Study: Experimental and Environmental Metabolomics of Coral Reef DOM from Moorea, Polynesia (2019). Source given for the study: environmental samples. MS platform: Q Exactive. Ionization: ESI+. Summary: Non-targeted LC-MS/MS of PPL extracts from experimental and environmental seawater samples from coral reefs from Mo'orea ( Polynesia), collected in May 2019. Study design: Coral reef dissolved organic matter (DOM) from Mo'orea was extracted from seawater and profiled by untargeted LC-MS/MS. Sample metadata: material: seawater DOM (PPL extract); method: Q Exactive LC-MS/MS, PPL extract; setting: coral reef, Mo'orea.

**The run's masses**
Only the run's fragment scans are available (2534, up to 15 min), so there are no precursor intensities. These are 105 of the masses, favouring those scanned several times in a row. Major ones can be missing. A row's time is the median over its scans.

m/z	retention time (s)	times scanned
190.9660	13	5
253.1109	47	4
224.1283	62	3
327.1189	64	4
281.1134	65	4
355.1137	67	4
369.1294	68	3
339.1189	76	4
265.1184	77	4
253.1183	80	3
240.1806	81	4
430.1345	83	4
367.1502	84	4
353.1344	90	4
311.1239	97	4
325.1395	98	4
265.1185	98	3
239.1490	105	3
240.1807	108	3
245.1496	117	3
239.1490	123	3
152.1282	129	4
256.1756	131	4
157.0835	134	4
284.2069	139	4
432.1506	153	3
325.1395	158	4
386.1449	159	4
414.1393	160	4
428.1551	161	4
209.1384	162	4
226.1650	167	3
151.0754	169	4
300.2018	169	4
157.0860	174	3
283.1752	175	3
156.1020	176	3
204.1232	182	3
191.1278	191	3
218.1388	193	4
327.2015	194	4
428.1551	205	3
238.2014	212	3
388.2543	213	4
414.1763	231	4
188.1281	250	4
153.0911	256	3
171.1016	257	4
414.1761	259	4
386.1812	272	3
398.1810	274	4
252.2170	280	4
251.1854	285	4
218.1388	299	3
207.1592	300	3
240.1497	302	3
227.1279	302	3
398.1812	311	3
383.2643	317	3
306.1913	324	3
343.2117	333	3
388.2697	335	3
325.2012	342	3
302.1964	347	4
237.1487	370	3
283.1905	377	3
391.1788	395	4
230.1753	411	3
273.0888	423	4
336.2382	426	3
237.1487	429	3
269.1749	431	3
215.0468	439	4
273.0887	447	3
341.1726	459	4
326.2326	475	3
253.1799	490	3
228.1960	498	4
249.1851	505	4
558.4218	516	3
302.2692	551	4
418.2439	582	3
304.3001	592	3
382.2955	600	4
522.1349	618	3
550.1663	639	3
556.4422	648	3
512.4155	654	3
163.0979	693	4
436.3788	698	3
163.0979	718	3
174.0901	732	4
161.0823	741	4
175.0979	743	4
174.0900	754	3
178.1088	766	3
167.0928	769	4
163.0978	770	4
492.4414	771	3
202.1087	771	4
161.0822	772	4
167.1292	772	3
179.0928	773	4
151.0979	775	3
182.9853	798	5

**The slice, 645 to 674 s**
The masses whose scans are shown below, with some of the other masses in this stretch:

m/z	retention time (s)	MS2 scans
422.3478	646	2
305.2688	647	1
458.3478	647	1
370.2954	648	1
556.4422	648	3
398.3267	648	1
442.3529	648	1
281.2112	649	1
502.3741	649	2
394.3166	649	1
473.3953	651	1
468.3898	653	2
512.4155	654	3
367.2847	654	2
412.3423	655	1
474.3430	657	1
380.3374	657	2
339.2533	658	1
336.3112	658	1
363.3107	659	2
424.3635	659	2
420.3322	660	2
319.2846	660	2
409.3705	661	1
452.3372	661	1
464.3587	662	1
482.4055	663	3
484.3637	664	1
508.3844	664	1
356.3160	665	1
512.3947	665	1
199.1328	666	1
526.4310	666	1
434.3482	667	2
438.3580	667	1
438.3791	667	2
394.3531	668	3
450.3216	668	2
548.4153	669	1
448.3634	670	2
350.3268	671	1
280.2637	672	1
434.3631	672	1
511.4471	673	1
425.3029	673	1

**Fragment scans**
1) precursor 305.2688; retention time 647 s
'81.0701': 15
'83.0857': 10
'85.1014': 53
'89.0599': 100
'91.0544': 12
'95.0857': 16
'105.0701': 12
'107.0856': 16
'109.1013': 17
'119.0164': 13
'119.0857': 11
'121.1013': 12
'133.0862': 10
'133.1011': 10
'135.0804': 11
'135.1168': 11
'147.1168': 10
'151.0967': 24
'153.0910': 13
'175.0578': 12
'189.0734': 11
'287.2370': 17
Likely formula C17H36O4 ([M+H]+, ion C17H37O4+).
Peak formulas, by exact mass:
  m/z 81.0701 C6H9+
  m/z 83.0857 C6H11+
  m/z 85.1014 C6H13+
  m/z 91.0544 C7H7+
  m/z 95.0857 C7H11+
  m/z 105.0701 C8H9+
  m/z 107.0856 C8H11+
  m/z 109.1013 C8H13+
  m/z 119.0857 C9H11+
  m/z 121.1013 C9H13+
  m/z 133.1011 C10H13+
  m/z 135.1168 C10H15+
  m/z 147.1168 C11H15+
  m/z 151.0967 C6H15O4+

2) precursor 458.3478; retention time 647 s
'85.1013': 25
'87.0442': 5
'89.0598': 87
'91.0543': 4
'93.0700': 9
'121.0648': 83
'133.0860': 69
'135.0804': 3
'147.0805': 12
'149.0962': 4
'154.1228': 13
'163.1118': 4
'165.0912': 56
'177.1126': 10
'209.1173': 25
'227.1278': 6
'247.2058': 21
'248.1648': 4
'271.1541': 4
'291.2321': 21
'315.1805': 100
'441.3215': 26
Composition C25H48NO6+; not identified further.
Peak formulas, by exact mass:
  m/z 85.1013 C6H13+
  m/z 87.0442 C4H7O2+
  m/z 93.0700 C7H9+
  m/z 121.0648 C8H9O+
  m/z 147.0805 C10H11O+
  m/z 154.1228 C9H16NO+
  m/z 165.0912 C10H13O2+
  m/z 209.1173 C12H17O3+
  m/z 227.1278 C12H19O4+
  m/z 247.2058 C17H27O+
  m/z 248.1648 C15H22NO2+
  m/z 271.1541 C14H23O5+
  m/z 315.1805 C16H27O6+
  m/z 441.3215 C25H45O6+ (NH3 lost)

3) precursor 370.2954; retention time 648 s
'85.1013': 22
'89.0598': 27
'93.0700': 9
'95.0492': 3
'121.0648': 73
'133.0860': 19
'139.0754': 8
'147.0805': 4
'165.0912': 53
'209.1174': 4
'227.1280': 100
Likely formula C21H36O4 ([M+NH4]+, ion C21H40NO4+). Likely class: Phenol ethers.
Peak formulas, by exact mass:
  m/z 85.1013 C6H13+
  m/z 93.0700 C7H9+
  m/z 121.0648 C8H9O+
  m/z 139.0754 C8H11O2+
  m/z 147.0805 C10H11O+
  m/z 165.0912 C10H13O2+
  m/z 227.1280 C12H19O4+
Possible structures for C21H36O4 [M+NH4]+ (probability):
  0.29 CCCCCCC(C)(C)c1ccc(OCCOCCOCCO)cc1
  0.71 none of these

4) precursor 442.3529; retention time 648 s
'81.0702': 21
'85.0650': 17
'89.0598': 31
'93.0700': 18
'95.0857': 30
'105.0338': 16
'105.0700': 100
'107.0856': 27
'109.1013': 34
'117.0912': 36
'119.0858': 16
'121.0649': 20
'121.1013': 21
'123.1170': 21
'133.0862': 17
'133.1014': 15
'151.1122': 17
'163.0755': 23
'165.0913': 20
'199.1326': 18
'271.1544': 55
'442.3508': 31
Composition C25H48NO5+; not identified further.
Peak formulas, by exact mass:
  m/z 81.0702 C6H9+
  m/z 85.0650 C5H9O+
  m/z 93.0700 C7H9+
  m/z 95.0857 C7H11+
  m/z 105.0338 C7H5O+
  m/z 105.0700 C8H9+
  m/z 107.0856 C8H11+
  m/z 109.1013 C8H13+
  m/z 117.0912 C6H13O2+
  m/z 119.0858 C9H11+
  m/z 121.0649 C8H9O+
  m/z 121.1013 C9H13+
  m/z 123.1170 C9H15+
  m/z 133.1014 C10H13+
  m/z 151.1122 C10H15O+
  m/z 163.0755 C10H11O2+
  m/z 165.0913 C10H13O2+
  m/z 199.1326 C11H19O3+
  m/z 271.1544 C14H23O5+
  m/z 442.3508 C25H48NO5+ (precursor)

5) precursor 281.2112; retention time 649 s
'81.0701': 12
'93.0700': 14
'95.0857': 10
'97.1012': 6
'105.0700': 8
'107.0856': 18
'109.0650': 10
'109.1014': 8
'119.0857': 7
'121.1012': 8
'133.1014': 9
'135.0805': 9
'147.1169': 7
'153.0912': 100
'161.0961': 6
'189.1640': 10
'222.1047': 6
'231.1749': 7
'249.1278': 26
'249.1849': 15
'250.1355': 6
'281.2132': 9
Composition C17H29O3+; not identified further.
Peak formulas, by exact mass:
  m/z 81.0701 C6H9+
  m/z 93.0700 C7H9+
  m/z 95.0857 C7H11+
  m/z 97.1012 C7H13+
  m/z 105.0700 C8H9+
  m/z 107.0856 C8H11+
  m/z 109.0650 C7H9O+
  m/z 109.1014 C8H13+
  m/z 119.0857 C9H11+
  m/z 121.1012 C9H13+
  m/z 133.1014 C10H13+
  m/z 135.0805 C9H11O+
  m/z 147.1169 C11H15+
  m/z 153.0912 C9H13O2+
  m/z 189.1640 C14H21+ (C3H8O3 lost)
  m/z 231.1749 C16H23O+
  m/z 249.1849 C16H25O2+ (CH4O lost)
  m/z 281.2132 C17H29O3+ (precursor)

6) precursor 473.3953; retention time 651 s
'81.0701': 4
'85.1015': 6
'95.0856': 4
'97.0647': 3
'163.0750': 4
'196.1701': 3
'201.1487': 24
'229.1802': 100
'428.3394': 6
Best ion formula, uncertain: C26H53N2O5+. This ion alone may not settle the call.
Peak formulas, by exact mass:
  m/z 85.1015 C6H13+
  m/z 95.0856 C7H11+
  m/z 201.1487 C11H21O3+
  m/z 229.1802 C13H25O3+

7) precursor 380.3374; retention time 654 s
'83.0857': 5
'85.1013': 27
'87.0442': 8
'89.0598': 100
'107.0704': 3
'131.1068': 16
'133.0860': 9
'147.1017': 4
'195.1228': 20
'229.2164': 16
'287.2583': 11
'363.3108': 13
3,6,9,12-Tetraoxatetracosan-1-ol, CCCCCCCCCCCCOCCOCCOCCOCCO or a close isomer (C20H42O5, [M+NH4]+). Likely class: Organooxygen compounds.
Peak formulas, by exact mass:
  m/z 83.0857 C6H11+
  m/z 85.1013 C6H13+
  m/z 87.0442 C4H7O2+
  m/z 131.1068 C7H15O2+
  m/z 147.1017 C7H15O3+
  m/z 195.1228 C8H19O5+
  m/z 287.2583 C17H35O3+
  m/z 363.3108 C20H43O5+ (NH3 lost)
Possible structures for C20H42O5 [M+NH4]+ (probability):
  0.33 3,6,9,12-Tetraoxatetracosan-1-ol, CCCCCCCCCCCCOCCOCCOCCOCCO
  0.07 CCCCCCCCCCOCCOCCOCC(C)OCC(C)O (in silico)
  0.60 none of these

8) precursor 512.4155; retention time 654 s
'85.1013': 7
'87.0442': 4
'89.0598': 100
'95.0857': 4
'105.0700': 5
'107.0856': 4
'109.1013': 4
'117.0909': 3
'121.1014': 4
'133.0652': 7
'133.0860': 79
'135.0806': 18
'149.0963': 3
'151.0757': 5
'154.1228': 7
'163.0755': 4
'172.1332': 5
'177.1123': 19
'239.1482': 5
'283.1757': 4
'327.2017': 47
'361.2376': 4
Likely formula C26H54O8 ([M+NH4]+, ion C26H58NO8+).
Peak formulas, by exact mass:
  m/z 85.1013 C6H13+
  m/z 89.0598 C4H9O2+
  m/z 105.0700 C8H9+
  m/z 107.0856 C8H11+
  m/z 109.1013 C8H13+
  m/z 121.1014 C9H13+
  m/z 133.0652 C9H9O+
  m/z 133.0860 C6H13O3+
  m/z 135.0806 C9H11O+
  m/z 151.0757 C9H11O2+
  m/z 154.1228 C9H16NO+
  m/z 163.0755 C10H11O2+
  m/z 172.1332 C9H18NO2+
  m/z 177.1123 C8H17O4+
  m/z 239.1482 C10H23O6+
  m/z 327.2017 C14H31O8+

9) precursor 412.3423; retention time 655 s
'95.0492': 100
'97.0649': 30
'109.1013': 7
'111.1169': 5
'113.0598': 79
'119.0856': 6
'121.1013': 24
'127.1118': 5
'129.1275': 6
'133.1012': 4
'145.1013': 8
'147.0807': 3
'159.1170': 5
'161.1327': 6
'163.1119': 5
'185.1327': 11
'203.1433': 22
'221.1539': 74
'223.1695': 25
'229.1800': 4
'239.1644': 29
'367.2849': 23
Composition C24H46NO4+; not identified further.
Peak formulas, by exact mass:
  m/z 95.0492 C6H7O+
  m/z 97.0649 C6H9O+
  m/z 109.1013 C8H13+
  m/z 111.1169 C8H15+
  m/z 113.0598 C6H9O2+
  m/z 119.0856 C9H11+
  m/z 121.1013 C9H13+
  m/z 127.1118 C8H15O+
  m/z 129.1275 C8H17O+
  m/z 145.1013 C11H13+
  m/z 159.1170 C12H15+
  m/z 161.1327 C12H17+
  m/z 163.1119 C11H15O+
  m/z 185.1327 C14H17+
  m/z 203.1433 C14H19O+
  m/z 221.1539 C14H21O2+
  m/z 223.1695 C14H23O2+
  m/z 239.1644 C14H23O3+
  m/z 367.2849 C22H39O4+ (C2H7N lost)

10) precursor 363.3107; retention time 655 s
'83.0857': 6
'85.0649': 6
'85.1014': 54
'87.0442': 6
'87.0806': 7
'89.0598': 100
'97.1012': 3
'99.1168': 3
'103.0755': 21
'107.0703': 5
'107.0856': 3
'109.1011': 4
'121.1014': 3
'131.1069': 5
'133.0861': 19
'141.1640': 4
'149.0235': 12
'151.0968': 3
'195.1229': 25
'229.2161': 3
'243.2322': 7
Comes out with scan 7, and the two masses fit one molecule, C20H42O5, as [M+NH4]+ there and [M+H]+ here. The ion is then C20H43O5+.
Peak formulas, by exact mass:
  m/z 83.0857 C6H11+
  m/z 85.0649 C5H9O+
  m/z 85.1014 C6H13+
  m/z 87.0442 C4H7O2+
  m/z 87.0806 C5H11O+
  m/z 103.0755 C5H11O2+
  m/z 107.0703 C4H11O3+
  m/z 131.1069 C7H15O2+
  m/z 195.1229 C8H19O5+
  m/z 243.2322 C15H31O2+

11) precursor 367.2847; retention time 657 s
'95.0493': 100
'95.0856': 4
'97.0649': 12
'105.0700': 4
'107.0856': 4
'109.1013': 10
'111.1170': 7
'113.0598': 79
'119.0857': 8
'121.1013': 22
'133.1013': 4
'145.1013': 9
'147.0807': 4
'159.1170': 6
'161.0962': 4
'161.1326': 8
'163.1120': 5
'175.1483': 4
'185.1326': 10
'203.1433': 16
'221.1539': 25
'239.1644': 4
Composition C22H39O4+; not identified further.
Peak formulas, by exact mass:
  m/z 95.0493 C6H7O+
  m/z 95.0856 C7H11+
  m/z 97.0649 C6H9O+
  m/z 107.0856 C8H11+
  m/z 109.1013 C8H13+
  m/z 111.1170 C8H15+
  m/z 113.0598 C6H9O2+
  m/z 119.0857 C9H11+
  m/z 121.1013 C9H13+
  m/z 145.1013 C11H13+
  m/z 147.0807 C10H11O+
  m/z 159.1170 C12H15+
  m/z 161.1326 C12H17+
  m/z 163.1120 C11H15O+
  m/z 185.1326 C14H17+
  m/z 221.1539 C14H21O2+

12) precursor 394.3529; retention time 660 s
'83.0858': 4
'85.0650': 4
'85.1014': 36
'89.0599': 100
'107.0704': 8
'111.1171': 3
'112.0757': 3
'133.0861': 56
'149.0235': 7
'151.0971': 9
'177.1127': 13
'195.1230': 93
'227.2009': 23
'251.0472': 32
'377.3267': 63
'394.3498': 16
Likely formula C21H44O5 ([M+NH4]+, ion C21H48NO5+). Likely class: Organooxygen compounds.
Peak formulas, by exact mass:
  m/z 85.1014 C6H13+
  m/z 107.0704 C4H11O3+
  m/z 151.0971 C6H15O4+
  m/z 195.1230 C8H19O5+
  m/z 377.3267 C21H45O5+ (NH3 lost)
  m/z 394.3498 C21H48NO5+ (precursor)
Possible structures for C21H44O5 [M+NH4]+ (probability):
  0.13 2-[2-[2-(2-tridecoxyethoxy)ethoxy]ethoxy]ethanol, CCCCCCCCCCCCCOCCOCCOCCOCCO
  0.06 2-[2-[2-(2-tridecan-7-yloxyethoxy)ethoxy]ethoxy]ethanol, CCCCCCC(CCCCCC)OCCOCCOCCOCCO
  0.04 CCCCCCCCCCCC(C)OCCOCCOCCOCCO (in silico)
  0.77 none of these

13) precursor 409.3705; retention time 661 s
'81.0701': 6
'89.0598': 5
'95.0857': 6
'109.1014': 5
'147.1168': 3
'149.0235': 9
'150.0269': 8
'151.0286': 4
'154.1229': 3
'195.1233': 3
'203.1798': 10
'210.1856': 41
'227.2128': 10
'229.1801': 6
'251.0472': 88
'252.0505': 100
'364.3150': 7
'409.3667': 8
Small ions: 109.1014 C8H13+, 95.0857 C7H11+, 81.0701 C6H9+. Formula: undetermined. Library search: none.

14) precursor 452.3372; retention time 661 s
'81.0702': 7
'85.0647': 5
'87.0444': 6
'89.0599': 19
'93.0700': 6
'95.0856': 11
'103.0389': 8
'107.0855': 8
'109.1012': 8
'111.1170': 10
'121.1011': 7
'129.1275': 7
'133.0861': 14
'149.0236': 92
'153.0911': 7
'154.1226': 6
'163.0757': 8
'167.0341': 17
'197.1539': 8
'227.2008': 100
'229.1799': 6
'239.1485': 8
Composition C26H46NO5+; not identified further.
Peak formulas, by exact mass:
  m/z 81.0702 C6H9+
  m/z 85.0647 C5H9O+
  m/z 87.0444 C4H7O2+
  m/z 93.0700 C7H9+
  m/z 95.0856 C7H11+
  m/z 103.0389 C4H7O3+
  m/z 107.0855 C8H11+
  m/z 109.1012 C8H13+
  m/z 111.1170 C8H15+
  m/z 121.1011 C9H13+
  m/z 129.1275 C8H17O+
  m/z 149.0236 C8H5O3+
  m/z 153.0911 C9H13O2+
  m/z 154.1226 C9H16NO+
  m/z 163.0757 C10H11O2+
  m/z 167.0341 C8H7O4+
  m/z 197.1539 C12H21O2+
  m/z 227.2008 C14H27O2+
  m/z 229.1799 C13H25O3+

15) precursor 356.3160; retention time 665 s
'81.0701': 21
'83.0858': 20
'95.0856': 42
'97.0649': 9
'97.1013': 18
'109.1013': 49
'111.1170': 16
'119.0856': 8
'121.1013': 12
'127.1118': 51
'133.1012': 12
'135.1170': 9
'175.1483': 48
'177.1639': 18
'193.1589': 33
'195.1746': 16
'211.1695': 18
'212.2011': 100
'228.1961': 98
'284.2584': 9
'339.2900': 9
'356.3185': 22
Composition C21H42NO3+; not identified further.
Peak formulas, by exact mass:
  m/z 81.0701 C6H9+
  m/z 83.0858 C6H11+
  m/z 95.0856 C7H11+
  m/z 97.0649 C6H9O+
  m/z 97.1013 C7H13+
  m/z 109.1013 C8H13+
  m/z 111.1170 C8H15+
  m/z 119.0856 C9H11+
  m/z 121.1013 C9H13+
  m/z 127.1118 C8H15O+
  m/z 133.1012 C10H13+
  m/z 135.1170 C10H15+
  m/z 175.1483 C13H19+
  m/z 177.1639 C13H21+
  m/z 193.1589 C13H21O+
  m/z 195.1746 C13H23O+
  m/z 211.1695 C13H23O2+
  m/z 212.2011 C13H26NO+
  m/z 228.1961 C13H26NO2+
  m/z 284.2584 C17H34NO2+ (C4H8O lost)
  m/z 339.2900 C21H39O3+ (NH3 lost)
  m/z 356.3185 C21H42NO3+ (precursor)

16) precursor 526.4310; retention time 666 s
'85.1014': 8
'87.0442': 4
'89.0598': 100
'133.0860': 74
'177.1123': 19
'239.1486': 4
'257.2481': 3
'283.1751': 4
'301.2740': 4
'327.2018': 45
Likely formula C27H56O8 ([M+NH4]+, ion C27H60NO8+). Likely class: Organooxygen compounds.
Peak formulas, by exact mass:
  m/z 85.1014 C6H13+
  m/z 87.0442 C4H7O2+
  m/z 239.1486 C10H23O6+
  m/z 283.1751 C12H27O7+
  m/z 327.2018 C14H31O8+
Possible structures for C27H56O8 [M+NH4]+ (probability):
  0.19 CCCCCCCCCCCCCOCCOCCOCCOCCOCCOCCOCCO
  0.10 CCCCCCCCCCCC(C)OCCOCCOCCOCCOCCOCCOCCO (in silico)
  0.71 none of these

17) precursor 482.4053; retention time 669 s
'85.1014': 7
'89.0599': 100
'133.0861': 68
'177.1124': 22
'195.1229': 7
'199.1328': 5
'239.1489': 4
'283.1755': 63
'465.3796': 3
Likely formula C25H52O7 ([M+NH4]+, ion C25H56NO7+).
Peak formulas, by exact mass:
  m/z 85.1014 C6H13+
  m/z 195.1229 C8H19O5+
  m/z 199.1328 C11H19O3+
  m/z 239.1489 C10H23O6+
  m/z 283.1755 C12H27O7+
Possible structures for C25H52O7 [M+NH4]+ (probability):
  0.28 CCCCCCCCCCCCCOCCOCCOCCOCCOCCOCCO
  0.06 CCCCCCCCCCCC(C)OCCOCCOCCOCCOCCOCCO (in silico)
  0.66 none of these

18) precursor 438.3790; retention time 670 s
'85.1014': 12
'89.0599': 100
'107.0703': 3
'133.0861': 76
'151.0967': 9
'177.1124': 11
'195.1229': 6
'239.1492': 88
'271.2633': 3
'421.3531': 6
Likely formula C23H48O6 ([M+NH4]+, ion C23H52NO6+).
Peak formulas, by exact mass:
  m/z 85.1014 C6H13+
  m/z 151.0967 C6H15O4+
  m/z 195.1229 C8H19O5+
  m/z 239.1492 C10H23O6+
  m/z 421.3531 C23H49O6+ (NH3 lost)

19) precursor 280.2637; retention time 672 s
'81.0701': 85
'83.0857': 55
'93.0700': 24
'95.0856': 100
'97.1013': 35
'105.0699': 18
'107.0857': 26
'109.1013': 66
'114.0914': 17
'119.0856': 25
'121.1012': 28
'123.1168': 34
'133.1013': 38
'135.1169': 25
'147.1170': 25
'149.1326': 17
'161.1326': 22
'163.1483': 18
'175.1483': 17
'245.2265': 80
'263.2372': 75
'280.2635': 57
Composition C18H34NO+; not identified further.
Peak formulas, by exact mass:
  m/z 81.0701 C6H9+
  m/z 83.0857 C6H11+
  m/z 93.0700 C7H9+
  m/z 95.0856 C7H11+
  m/z 97.1013 C7H13+
  m/z 105.0699 C8H9+
  m/z 107.0857 C8H11+
  m/z 109.1013 C8H13+
  m/z 114.0914 C6H12NO+
  m/z 119.0856 C9H11+
  m/z 121.1012 C9H13+
  m/z 123.1168 C9H15+
  m/z 133.1013 C10H13+
  m/z 135.1169 C10H15+
  m/z 147.1170 C11H15+
  m/z 149.1326 C11H17+
  m/z 163.1483 C12H19+
  m/z 245.2265 C18H29+ (H2O + NH3 lost)
  m/z 263.2372 C18H31O+ (NH3 lost)
  m/z 280.2635 C18H34NO+ (precursor)

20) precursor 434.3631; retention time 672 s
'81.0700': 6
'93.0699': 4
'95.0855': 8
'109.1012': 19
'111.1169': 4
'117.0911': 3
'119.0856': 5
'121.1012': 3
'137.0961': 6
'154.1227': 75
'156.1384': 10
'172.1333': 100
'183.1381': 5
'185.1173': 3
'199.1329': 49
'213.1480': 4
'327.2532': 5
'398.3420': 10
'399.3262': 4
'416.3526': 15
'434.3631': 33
Composition C27H48NO3+; not identified further.
Peak formulas, by exact mass:
  m/z 81.0700 C6H9+
  m/z 93.0699 C7H9+
  m/z 95.0855 C7H11+
  m/z 109.1012 C8H13+
  m/z 119.0856 C9H11+
  m/z 137.0961 C9H13O+
  m/z 154.1227 C9H16NO+
  m/z 156.1384 C9H18NO+
  m/z 172.1333 C9H18NO2+
  m/z 183.1381 C11H19O2+
  m/z 199.1329 C11H19O3+
  m/z 398.3420 C27H44NO+ (2 H2O lost)
  m/z 416.3526 C27H46NO2+ (H2O lost)
  m/z 434.3631 C27H48NO3+ (precursor)

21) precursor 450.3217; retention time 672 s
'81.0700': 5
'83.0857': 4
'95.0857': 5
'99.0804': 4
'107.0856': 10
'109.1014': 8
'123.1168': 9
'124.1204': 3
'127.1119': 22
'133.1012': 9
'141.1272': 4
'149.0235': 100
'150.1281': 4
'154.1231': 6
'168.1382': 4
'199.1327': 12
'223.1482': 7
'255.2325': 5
Composition C26H44NO5+; not identified further.
Peak formulas, by exact mass:
  m/z 81.0700 C6H9+
  m/z 95.0857 C7H11+
  m/z 107.0856 C8H11+
  m/z 109.1014 C8H13+
  m/z 123.1168 C9H15+
  m/z 127.1119 C8H15O+
  m/z 133.1012 C10H13+
  m/z 149.0235 C8H5O3+
  m/z 150.1281 C10H16N+
  m/z 154.1231 C9H16NO+
  m/z 199.1327 C11H19O3+
  m/z 223.1482 C17H19+
  m/z 255.2325 C16H31O2+

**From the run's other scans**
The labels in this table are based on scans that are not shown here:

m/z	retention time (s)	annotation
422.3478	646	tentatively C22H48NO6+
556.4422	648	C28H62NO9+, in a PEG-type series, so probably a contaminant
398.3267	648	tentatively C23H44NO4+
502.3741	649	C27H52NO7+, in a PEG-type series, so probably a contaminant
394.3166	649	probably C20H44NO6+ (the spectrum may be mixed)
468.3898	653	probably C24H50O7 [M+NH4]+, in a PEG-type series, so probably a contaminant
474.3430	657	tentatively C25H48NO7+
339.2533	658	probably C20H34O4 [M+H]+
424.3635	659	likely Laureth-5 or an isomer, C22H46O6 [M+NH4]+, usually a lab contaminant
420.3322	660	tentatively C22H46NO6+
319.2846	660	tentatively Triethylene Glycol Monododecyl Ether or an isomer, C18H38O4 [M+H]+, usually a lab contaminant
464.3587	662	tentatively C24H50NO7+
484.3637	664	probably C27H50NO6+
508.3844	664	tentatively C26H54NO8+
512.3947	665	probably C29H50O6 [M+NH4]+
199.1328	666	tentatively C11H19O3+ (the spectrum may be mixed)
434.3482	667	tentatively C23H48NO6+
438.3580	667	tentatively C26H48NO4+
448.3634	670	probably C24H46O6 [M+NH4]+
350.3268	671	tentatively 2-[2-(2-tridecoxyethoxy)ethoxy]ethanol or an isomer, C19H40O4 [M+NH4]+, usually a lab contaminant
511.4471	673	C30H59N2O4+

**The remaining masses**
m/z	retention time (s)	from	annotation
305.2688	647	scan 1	probably C17H36O4 [M+H]+
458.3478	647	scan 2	C25H48NO6+, in a PEG-type series, so probably a contaminant
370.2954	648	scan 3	probably C21H36O4 [M+NH4]+, in a PEG-type series, so probably a contaminant
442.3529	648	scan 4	C25H48NO5+
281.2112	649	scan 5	C17H29O3+
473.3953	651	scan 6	tentatively C26H53N2O5+
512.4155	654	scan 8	probably C26H54O8 [M+NH4]+, in a PEG-type series, so probably a contaminant
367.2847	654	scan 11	C22H39O4+
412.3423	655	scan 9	C24H46NO4+
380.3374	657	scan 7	3,6,9,12-Tetraoxatetracosan-1-ol or an isomer, C20H42O5 [M+NH4]+, usually a lab contaminant
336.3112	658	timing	probably [M+NH4]+ of the molecule that gives 319.2846 (tentatively Triethylene Glycol Monododecyl Ether or an isomer), usually a lab contaminant
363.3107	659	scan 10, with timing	probably [M+H]+ of the molecule that gives 380.3374 (3,6,9,12-Tetraoxatetracosan-1-ol or an isomer), usually a lab contaminant
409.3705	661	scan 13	unlabelled
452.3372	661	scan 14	C26H46NO5+
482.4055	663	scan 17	probably C25H52O7 [M+NH4]+, in a PEG-type series, so probably a contaminant
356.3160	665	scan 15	C21H42NO3+
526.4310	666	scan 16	probably C27H56O8 [M+NH4]+, in a PEG-type series, so probably a contaminant
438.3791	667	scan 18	probably C23H48O6 [M+NH4]+, in a PEG-type series, so probably a contaminant
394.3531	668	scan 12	probably C21H44O5 [M+NH4]+, in a PEG-type series, so probably a contaminant
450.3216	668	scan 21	C26H44NO5+
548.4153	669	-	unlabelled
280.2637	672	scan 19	C18H34NO+
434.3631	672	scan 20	C27H48NO3+
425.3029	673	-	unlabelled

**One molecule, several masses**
- At 657 s, 2 masses probably come from one molecule, 3,6,9,12-Tetraoxatetracosan-1-ol or an isomer (C20H42O5), usually a lab contaminant: 380.3374 [M+NH4]+ and 363.3107 [M+H]+.
- At 660 s, 2 masses probably come from one molecule, tentatively Triethylene Glycol Monododecyl Ether or an isomer (C18H38O4), usually a lab contaminant: 319.2846 [M+H]+ and 336.3112 [M+NH4]+.